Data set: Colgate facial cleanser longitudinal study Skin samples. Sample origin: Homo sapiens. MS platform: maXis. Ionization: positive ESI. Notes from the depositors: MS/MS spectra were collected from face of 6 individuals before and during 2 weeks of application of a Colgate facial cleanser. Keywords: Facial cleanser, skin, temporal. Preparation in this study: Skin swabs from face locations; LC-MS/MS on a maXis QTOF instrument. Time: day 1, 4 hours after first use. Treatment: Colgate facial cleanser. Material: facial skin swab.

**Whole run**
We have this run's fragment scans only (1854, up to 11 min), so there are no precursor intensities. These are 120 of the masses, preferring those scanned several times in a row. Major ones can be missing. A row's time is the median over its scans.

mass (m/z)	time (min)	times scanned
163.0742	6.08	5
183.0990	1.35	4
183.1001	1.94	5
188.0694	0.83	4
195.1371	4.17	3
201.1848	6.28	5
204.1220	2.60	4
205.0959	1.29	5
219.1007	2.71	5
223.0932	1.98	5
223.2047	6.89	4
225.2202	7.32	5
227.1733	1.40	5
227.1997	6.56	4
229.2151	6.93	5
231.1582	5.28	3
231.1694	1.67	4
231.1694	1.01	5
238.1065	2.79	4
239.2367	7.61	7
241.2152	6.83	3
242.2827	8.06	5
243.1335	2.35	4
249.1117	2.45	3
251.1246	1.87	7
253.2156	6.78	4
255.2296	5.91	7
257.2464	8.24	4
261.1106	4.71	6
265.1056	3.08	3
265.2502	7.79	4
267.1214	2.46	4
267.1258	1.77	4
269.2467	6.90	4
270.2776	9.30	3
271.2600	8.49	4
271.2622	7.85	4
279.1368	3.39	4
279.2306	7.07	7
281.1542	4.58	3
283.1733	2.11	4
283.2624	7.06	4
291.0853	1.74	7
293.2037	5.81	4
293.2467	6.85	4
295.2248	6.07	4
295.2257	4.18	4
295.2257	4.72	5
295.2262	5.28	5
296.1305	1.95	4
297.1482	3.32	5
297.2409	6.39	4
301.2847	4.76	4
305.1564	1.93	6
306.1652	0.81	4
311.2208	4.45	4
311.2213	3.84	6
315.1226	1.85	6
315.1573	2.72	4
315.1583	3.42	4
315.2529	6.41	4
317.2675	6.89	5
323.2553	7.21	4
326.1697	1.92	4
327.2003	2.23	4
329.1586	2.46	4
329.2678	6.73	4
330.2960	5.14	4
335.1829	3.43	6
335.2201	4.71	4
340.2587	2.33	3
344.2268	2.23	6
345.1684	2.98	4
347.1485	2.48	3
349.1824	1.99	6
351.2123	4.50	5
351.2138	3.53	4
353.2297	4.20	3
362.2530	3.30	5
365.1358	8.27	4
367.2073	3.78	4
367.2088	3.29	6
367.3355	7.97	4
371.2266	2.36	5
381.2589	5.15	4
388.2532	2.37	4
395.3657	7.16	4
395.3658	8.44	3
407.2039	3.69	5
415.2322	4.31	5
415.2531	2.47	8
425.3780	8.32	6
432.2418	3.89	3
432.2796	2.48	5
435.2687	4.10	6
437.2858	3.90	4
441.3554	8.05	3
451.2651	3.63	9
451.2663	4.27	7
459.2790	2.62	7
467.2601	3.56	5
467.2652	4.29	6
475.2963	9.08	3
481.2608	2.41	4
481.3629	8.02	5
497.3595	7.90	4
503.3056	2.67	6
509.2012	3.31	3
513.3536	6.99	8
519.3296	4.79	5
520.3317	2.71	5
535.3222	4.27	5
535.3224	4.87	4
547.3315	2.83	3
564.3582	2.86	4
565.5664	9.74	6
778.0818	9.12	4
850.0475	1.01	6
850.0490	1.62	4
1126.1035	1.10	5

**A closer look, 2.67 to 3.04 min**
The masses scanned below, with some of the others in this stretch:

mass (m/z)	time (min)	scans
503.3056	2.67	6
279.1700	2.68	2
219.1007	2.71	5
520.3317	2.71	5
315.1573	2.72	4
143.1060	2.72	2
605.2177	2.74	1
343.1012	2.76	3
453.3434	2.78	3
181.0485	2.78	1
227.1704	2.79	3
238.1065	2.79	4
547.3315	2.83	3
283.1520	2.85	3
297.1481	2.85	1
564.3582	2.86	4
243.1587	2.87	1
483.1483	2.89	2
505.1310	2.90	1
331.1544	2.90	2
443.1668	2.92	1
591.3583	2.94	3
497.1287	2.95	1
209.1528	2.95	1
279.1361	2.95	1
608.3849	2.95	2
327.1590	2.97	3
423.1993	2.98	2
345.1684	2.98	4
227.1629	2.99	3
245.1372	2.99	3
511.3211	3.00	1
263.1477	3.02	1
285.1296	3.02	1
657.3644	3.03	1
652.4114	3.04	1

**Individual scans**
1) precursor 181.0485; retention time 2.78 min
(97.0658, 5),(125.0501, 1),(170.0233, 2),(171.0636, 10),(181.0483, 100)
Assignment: Ion formula C9H9O4+; adduct and structure open. A better scan would help confirm this.

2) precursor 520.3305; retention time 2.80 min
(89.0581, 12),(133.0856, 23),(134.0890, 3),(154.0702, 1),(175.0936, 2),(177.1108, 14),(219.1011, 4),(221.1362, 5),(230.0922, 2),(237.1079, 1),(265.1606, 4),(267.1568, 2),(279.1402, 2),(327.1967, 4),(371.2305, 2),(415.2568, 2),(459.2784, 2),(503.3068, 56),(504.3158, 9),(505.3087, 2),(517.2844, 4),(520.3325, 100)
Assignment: Likely undecaethylene glycol, OCCOCCOCCOCCOCCOCCOCCOCCOCCOCCOCCO (C22H46O12, [M+NH4]+). Likely class: Organooxygen compounds.
Chance of each structure for C22H46O12 [M+NH4]+:
- undecaethylene glycol, OCCOCCOCCOCCOCCOCCOCCOCCOCCOCCOCCO, p=0.84
- something else, p=0.16
Peak formulas, by exact mass:
- 520.3325 precursor
- 503.3068 C22H47O12+
- 221.1362 C10H21O5+ (piece *CCOCCOCCOCCOCCO)
- 219.1011 C13H15O3+
- 177.1108 C8H17O4+ (piece *CCOCCOCCOCCO)
- 133.0856 C6H13O3+ (piece *CCOCCOCCO)

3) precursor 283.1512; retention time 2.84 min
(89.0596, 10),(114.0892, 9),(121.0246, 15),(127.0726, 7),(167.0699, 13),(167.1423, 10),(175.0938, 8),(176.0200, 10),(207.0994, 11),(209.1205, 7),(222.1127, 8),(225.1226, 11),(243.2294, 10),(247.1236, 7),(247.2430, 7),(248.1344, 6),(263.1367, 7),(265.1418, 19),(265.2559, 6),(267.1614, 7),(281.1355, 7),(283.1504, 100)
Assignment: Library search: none. Formula: undetermined. Precursor loses H2O to 265.1418. Small ions: 89.0596 C4H9O2+.

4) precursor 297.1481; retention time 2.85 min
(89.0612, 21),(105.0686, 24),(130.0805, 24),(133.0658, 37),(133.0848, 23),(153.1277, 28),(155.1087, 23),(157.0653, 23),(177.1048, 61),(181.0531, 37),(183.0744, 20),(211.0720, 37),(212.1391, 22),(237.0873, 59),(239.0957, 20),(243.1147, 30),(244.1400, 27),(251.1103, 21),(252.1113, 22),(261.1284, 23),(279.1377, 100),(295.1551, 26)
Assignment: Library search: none. Formula: undetermined. Precursor loses H2O to 279.1377, 2 H2O to 261.1284.

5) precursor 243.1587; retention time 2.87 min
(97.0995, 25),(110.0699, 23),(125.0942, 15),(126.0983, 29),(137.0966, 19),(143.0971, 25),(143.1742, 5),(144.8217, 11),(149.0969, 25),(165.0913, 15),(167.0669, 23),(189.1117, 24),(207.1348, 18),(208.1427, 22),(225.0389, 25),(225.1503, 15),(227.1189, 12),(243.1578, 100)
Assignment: Best ion formula, uncertain: C13H23O4+. A better scan would help confirm this.

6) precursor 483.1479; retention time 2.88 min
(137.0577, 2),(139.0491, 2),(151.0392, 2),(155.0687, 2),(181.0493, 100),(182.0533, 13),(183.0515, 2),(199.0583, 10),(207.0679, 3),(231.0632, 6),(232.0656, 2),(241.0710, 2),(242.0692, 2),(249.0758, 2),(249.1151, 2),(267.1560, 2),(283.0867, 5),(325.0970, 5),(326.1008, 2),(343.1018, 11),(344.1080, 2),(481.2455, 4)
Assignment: [M+H]+ of C22H26O12; a weak lead is 4-Hydroxy-2-methoxyphenol 1-O-(6-O-syringoyl)glucoside, COc1cc(O)ccc1OC1OC(COC(=O)c2cc(OC)c(O)c(OC)c2)C(O)C(O)C1O or something close to it. Likely class: Tannins.
Chance of each structure for C22H26O12 [M+H]+:
- 4-Hydroxy-2-methoxyphenol 1-O-(6-O-syringoyl)glucoside, COc1cc(O)ccc1OC1OC(COC(=O)c2cc(OC)c(O)c(OC)c2)C(O)C(O)C1O, p=0.20
- COc1cc(OC2OC(COC(=O)c3cc(OC)c(O)c(OC)c3)C(O)C(O)C2O)ccc1O, p=0.11
- something else, p=0.69
Peak formulas, by exact mass:
- 343.1018 C15H19O9+
- 231.0632 C13H11O4+
- 199.0583 C9H11O5+
- 181.0493 C9H9O4+

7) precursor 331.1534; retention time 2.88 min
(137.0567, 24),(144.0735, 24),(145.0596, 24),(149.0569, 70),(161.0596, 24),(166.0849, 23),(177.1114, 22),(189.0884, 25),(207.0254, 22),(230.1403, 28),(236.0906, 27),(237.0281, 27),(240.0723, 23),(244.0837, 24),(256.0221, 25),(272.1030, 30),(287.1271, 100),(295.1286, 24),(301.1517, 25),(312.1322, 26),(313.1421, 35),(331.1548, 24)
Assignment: Ion formula C19H23O5+; adduct and structure open. A better scan would help confirm this. Much of the strong signal is not assigned to this ion.

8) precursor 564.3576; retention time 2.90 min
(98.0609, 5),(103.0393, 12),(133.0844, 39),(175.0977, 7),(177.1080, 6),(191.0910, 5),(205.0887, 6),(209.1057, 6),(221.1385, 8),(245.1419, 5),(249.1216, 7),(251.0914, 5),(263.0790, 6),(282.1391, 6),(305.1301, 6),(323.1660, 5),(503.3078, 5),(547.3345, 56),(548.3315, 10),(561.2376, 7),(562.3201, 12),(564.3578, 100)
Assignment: Likely dodecaethylene glycol, OCCOCCOCCOCCOCCOCCOCCOCCOCCOCCOCCOCCO (C24H50O13, [M+NH4]+).
Chance of each structure for C24H50O13 [M+NH4]+:
- dodecaethylene glycol, OCCOCCOCCOCCOCCOCCOCCOCCOCCOCCOCCOCCO, p=0.83
- something else, p=0.17
Peak formulas, by exact mass:
- 564.3578 precursor
- 547.3345 C24H51O13+
- 503.3078 C22H47O12+ (piece *OCCOCCOCCOCCOCCOCCOCCOCCOCCOCCOCCO)
- 251.0914 C13H15O5+
- 221.1385 C10H21O5+ (piece *CCOCCOCCOCCOCCO)
- 191.0910 C8H15O5+
- 133.0844 C6H13O3+ (piece *CCOCCOCCO)
- 103.0393 C4H7O3+

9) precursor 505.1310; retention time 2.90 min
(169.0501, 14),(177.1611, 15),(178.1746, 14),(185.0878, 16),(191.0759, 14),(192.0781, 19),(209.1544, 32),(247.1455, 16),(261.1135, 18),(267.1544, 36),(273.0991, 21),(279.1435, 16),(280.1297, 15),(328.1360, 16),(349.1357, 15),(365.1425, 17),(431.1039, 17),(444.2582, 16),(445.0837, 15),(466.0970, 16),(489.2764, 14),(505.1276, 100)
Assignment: Elutes with scan 6, and the two masses fit one molecule, C22H26O12, as [M+H]+ there and [M+Na]+ here. So this ion is probably C22H26NaO12+.

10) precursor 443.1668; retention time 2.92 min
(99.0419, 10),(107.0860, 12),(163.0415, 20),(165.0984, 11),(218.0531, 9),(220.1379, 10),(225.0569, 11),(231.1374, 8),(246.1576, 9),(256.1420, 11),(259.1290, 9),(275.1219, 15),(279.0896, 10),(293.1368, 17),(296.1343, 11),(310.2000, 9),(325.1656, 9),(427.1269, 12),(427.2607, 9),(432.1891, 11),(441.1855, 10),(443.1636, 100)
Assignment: Best ion formula, uncertain: C22H28NaO8+. A better scan would help confirm this.

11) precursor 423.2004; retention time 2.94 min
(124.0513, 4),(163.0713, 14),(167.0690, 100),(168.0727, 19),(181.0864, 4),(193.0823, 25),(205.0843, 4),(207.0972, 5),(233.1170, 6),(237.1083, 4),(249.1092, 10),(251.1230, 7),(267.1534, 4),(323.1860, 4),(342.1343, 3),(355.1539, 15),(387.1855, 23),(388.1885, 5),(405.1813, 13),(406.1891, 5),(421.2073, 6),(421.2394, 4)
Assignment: C22H31O8+; most likely C22H30O8 as [M+H]+. No structure assigned. A better scan would help confirm this.
Chance of each structure for C22H30O8 [M+H]+:
- 5,5'-Dimethoxysecoisolariciresinol, COc1cc(CC(CO)C(CO)Cc2cc(OC)c(O)c(OC)c2)cc(OC)c1O, p=0.21
- something else, p=0.79
Peak formulas, by exact mass:
- 355.1539 C21H23O5+
- 233.1170 C14H17O3+
- 181.0864 C10H13O3+
- 167.0690 C9H11O3+

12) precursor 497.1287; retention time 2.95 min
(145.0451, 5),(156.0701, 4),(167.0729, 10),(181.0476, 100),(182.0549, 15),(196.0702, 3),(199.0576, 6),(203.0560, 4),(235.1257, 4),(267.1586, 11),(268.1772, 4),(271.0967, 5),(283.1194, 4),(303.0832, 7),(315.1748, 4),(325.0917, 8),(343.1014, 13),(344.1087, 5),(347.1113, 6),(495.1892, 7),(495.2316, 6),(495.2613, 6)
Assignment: Best ion formula, uncertain: C22H25O13+. Much of the strong signal is not assigned to this ion.

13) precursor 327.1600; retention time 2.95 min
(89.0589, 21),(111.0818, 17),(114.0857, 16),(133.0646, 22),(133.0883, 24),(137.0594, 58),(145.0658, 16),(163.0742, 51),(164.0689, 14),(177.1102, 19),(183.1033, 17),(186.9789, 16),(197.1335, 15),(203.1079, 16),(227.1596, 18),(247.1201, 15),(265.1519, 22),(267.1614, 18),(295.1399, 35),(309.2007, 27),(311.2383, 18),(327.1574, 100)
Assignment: Best ion formula, uncertain: C20H23O4+.

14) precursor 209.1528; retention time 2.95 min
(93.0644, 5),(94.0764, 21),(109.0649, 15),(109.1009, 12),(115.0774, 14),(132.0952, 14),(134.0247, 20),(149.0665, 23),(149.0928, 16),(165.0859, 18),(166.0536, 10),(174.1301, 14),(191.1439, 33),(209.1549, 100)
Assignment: Best ion formula, uncertain: C13H21O2+.

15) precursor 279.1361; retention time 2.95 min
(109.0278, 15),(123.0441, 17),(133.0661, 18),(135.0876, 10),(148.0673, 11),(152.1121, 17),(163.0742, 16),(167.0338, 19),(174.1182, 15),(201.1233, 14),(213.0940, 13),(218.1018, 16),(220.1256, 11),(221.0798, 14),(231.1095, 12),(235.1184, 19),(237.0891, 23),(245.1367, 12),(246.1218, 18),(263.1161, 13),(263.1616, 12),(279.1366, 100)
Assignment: Best ion formula, uncertain: C19H19O2+. A better scan would help confirm this.

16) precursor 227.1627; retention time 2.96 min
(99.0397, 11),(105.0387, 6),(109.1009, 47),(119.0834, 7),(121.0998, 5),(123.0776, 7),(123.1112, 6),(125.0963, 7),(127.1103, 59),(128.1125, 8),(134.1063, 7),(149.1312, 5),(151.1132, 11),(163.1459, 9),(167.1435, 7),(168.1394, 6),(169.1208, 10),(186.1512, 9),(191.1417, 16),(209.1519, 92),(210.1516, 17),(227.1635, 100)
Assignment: C13H23O3+; most likely C13H22O3 as [M+H]+. No structure assigned.
Chance of each structure for C13H22O3 [M+H]+:
- 6,6-dimethyl-2,5,10-undecanetrione, CC(=O)CCCC(C)(C)C(=O)CCC(C)=O, p=0.18
- something else, p=0.82
Peak formulas, by exact mass:
- 227.1635 precursor
- 209.1519 C13H21O2+
- 191.1417 C13H19O+
- 169.1208 C10H17O2+
- 167.1435 C11H19O+
- 149.1312 C11H17+
- 127.1103 C8H15O+
- 125.0963 C8H13O+
- 121.0998 C9H13+
- 109.1009 C8H13+

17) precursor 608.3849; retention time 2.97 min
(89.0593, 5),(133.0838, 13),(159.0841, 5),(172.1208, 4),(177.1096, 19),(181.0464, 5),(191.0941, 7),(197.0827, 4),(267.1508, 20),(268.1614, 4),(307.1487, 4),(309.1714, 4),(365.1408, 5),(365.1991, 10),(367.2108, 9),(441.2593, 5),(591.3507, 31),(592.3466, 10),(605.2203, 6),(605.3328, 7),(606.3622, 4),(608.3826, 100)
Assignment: Ion formula C26H58NO14+; adduct and structure open. A better scan would help confirm this.

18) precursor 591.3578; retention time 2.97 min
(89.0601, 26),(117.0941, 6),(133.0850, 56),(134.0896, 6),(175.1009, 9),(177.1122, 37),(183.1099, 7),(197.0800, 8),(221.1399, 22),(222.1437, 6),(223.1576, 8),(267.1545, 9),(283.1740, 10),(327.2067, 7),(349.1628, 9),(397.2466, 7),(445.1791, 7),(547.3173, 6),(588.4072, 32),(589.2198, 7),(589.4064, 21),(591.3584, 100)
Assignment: Likely HO-PEG13-OH, OCCOCCOCCOCCOCCOCCOCCOCCOCCOCCOCCOCCOCCO (C26H54O14, [M+H]+).

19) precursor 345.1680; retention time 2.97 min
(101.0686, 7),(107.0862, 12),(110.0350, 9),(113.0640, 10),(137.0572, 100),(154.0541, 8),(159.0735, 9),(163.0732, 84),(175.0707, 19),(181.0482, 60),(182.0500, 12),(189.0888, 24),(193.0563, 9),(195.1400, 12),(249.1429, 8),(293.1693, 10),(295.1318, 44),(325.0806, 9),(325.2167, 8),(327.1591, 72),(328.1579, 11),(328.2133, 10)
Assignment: C20H25O5+; most likely C20H24O5 as [M+H]+. No structure assigned. Much of the strong signal is not assigned to this ion.

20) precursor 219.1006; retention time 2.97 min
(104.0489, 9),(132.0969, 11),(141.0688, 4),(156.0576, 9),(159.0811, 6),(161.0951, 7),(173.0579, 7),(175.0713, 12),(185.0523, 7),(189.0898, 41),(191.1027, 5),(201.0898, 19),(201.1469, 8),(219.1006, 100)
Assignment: C13H15O3+; most likely C13H14O3 as [M+H]+. No structure assigned.
Chance of each structure for C13H14O3 [M+H]+:
- 2-[5-(2-methoxyphenyl)furan-3-yl]ethanol, COc1ccccc1-c1cc(CCO)co1, p=0.07
- 4,5-dimethoxytricyclo[6.2.1.02,7]undeca-2,4,6-trien-9-one, COc1cc2c(cc1OC)C1CC2CC1=O, p=0.03
- something else, p=0.90
Peak formulas, by exact mass:
- 219.1006 precursor
- 201.0898 C13H13O2+
- 189.0898 C12H13O2+
- 161.0951 C11H13O+
- 159.0811 C11H11O+
- 141.0688 C11H9+

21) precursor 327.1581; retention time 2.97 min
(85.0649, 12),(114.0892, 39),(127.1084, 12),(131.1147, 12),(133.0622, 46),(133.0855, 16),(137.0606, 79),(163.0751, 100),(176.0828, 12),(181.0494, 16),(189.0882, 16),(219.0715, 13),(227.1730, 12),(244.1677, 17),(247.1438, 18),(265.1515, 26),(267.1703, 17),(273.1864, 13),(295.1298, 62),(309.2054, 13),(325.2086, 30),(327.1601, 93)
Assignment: Ion formula C20H23O4+; adduct and structure open.

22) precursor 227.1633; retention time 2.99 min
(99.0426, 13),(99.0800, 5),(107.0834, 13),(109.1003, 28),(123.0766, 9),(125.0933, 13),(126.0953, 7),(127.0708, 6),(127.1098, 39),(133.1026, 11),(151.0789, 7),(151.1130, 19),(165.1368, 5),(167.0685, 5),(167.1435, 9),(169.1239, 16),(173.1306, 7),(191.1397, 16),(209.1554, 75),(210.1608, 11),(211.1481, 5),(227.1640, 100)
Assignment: Ion formula C13H23O3+; adduct and structure open. A better scan would help confirm this.

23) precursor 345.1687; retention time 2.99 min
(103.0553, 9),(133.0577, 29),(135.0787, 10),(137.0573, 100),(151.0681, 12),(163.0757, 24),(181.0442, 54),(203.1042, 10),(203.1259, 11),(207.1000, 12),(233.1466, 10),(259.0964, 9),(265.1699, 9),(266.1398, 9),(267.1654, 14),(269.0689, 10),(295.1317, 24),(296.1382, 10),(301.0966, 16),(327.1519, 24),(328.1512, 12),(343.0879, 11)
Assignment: C20H25O5+; most likely C20H24O5 as [M+H]+. No structure assigned. Much of the strong signal is not assigned to this ion.

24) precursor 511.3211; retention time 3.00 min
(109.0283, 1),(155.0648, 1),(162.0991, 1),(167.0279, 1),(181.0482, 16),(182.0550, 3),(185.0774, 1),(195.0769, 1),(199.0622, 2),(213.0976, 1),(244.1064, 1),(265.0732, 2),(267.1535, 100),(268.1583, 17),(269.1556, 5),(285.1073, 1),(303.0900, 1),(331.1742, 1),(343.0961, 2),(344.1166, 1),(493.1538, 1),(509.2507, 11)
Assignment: Best ion formula, uncertain: C26H48NaO8+. This ion alone may not settle the call. Much of the strong signal is not assigned to this ion.

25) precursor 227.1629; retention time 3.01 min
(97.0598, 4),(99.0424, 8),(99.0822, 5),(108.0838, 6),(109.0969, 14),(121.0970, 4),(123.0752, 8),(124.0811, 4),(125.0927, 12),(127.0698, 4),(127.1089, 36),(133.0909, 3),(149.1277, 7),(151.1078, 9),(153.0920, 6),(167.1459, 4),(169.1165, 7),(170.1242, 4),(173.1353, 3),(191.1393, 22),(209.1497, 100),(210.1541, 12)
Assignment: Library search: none. Formula: undetermined. Small ions: 153.0920 C9H13O2+.

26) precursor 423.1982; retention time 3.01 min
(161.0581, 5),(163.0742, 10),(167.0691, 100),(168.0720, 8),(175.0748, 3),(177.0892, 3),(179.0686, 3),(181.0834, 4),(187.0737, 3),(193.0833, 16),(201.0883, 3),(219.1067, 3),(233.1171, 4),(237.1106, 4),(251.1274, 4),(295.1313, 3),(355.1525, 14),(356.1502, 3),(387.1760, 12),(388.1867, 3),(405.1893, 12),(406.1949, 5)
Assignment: [M+H]+ of C22H30O8; best candidate, uncertain: 5,5'-Dimethoxysecoisolariciresinol, COc1cc(CC(CO)C(CO)Cc2cc(OC)c(O)c(OC)c2)cc(OC)c1O. Likely class: Dibenzylbutane lignans.
Chance of each structure for C22H30O8 [M+H]+:
- 5,5'-Dimethoxysecoisolariciresinol, COc1cc(CC(CO)C(CO)Cc2cc(OC)c(O)c(OC)c2)cc(OC)c1O, p=0.58
- something else, p=0.42
Peak formulas, by exact mass:
- 405.1893 C22H29O7+
- 355.1525 C21H23O5+
- 167.0691 C9H11O3+
- 163.0742 C10H11O2+
- 161.0581 C10H9O2+

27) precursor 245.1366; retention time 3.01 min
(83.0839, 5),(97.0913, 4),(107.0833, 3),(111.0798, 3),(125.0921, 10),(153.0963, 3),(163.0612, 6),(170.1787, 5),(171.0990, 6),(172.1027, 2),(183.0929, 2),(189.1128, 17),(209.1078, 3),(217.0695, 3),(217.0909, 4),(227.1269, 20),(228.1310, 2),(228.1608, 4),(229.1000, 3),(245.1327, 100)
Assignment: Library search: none. Formula: undetermined. Precursor loses H2O to 227.1269, C6H10O5 to 83.0839.

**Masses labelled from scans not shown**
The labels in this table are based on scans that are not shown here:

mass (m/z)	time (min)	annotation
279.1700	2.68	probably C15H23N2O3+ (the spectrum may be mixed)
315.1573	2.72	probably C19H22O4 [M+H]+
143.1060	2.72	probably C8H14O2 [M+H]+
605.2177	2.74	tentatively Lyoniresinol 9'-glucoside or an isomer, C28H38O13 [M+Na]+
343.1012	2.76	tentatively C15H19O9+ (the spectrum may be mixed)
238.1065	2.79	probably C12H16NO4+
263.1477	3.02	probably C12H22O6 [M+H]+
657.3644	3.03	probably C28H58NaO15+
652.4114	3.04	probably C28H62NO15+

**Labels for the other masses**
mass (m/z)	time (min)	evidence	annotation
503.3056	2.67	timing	probably [M+H]+ of the molecule that gives 520.3317 (likely undecaethylene glycol), usually a lab contaminant
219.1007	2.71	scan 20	probably C13H14O3 [M+H]+
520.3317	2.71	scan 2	likely undecaethylene glycol, C22H46O12 [M+NH4]+, usually a lab contaminant
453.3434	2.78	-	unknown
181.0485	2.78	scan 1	probably C9H9O4+
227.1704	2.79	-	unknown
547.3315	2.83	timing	probably [M+H]+ of the molecule that gives 564.3582 (likely dodecaethylene glycol), usually a lab contaminant
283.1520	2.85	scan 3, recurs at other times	unknown (perhaps background, or a peak's tail)
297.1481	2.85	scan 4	unknown
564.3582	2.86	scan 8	likely dodecaethylene glycol, C24H50O13 [M+NH4]+, usually a lab contaminant
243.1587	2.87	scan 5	tentatively C13H23O4+
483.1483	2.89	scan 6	tentatively 4-Hydroxy-2-methoxyphenol 1-O-(6-O-syringoyl)glucoside or an isomer, C22H26O12 [M+H]+
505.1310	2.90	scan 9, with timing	probably [M+Na]+ of the molecule that gives 483.1483 (C22H26O12)
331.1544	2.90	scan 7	probably C19H23O5+ (the spectrum may be mixed)
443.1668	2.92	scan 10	tentatively C22H28NaO8+
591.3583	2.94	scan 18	likely HO-PEG13-OH, C26H54O14 [M+H]+, usually a lab contaminant
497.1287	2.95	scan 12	tentatively C22H25O13+ (the spectrum may be mixed)
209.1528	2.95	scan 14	tentatively C13H21O2+
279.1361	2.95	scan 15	tentatively C19H19O2+
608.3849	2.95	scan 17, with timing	probably [M+NH4]+ of the molecule that gives 591.3583 (likely HO-PEG13-OH), usually a lab contaminant
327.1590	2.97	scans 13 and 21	tentatively C20H23O4+
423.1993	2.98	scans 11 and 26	tentatively 5,5'-Dimethoxysecoisolariciresinol, C22H30O8 [M+H]+
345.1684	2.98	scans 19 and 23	probably C20H24O5 [M+H]+ (the spectrum may be mixed)
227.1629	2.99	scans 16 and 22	probably C13H22O3 [M+H]+
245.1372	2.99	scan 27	unknown
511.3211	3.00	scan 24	tentatively C26H48NaO8+ (the spectrum may be mixed)
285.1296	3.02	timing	probably [M+Na]+ of the molecule that gives 263.1477 (C12H22O6)

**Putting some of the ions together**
- At 2.71 min, 2 masses probably come from one molecule, likely undecaethylene glycol (C22H46O12), usually a lab contaminant: 520.3317 [M+NH4]+ and 503.3056 [M+H]+.
- At 2.86 min, 2 masses probably come from one molecule, likely dodecaethylene glycol (C24H50O13), usually a lab contaminant: 564.3582 [M+NH4]+ and 547.3315 [M+H]+.
- At 2.89 min, 2 masses probably come from one molecule, tentatively 4-Hydroxy-2-methoxyphenol 1-O-(6-O-syringoyl)glucoside or an isomer (C22H26O12): 483.1483 [M+H]+ and 505.1310 [M+Na]+.
- At 2.94 min, 2 masses probably come from one molecule, likely HO-PEG13-OH (C26H54O14), usually a lab contaminant: 591.3583 [M+H]+ and 608.3849 [M+NH4]+.
- At 3.02 min, 2 masses probably come from one molecule, C12H22O6: 263.1477 [M+H]+ and 285.1296 [M+Na]+.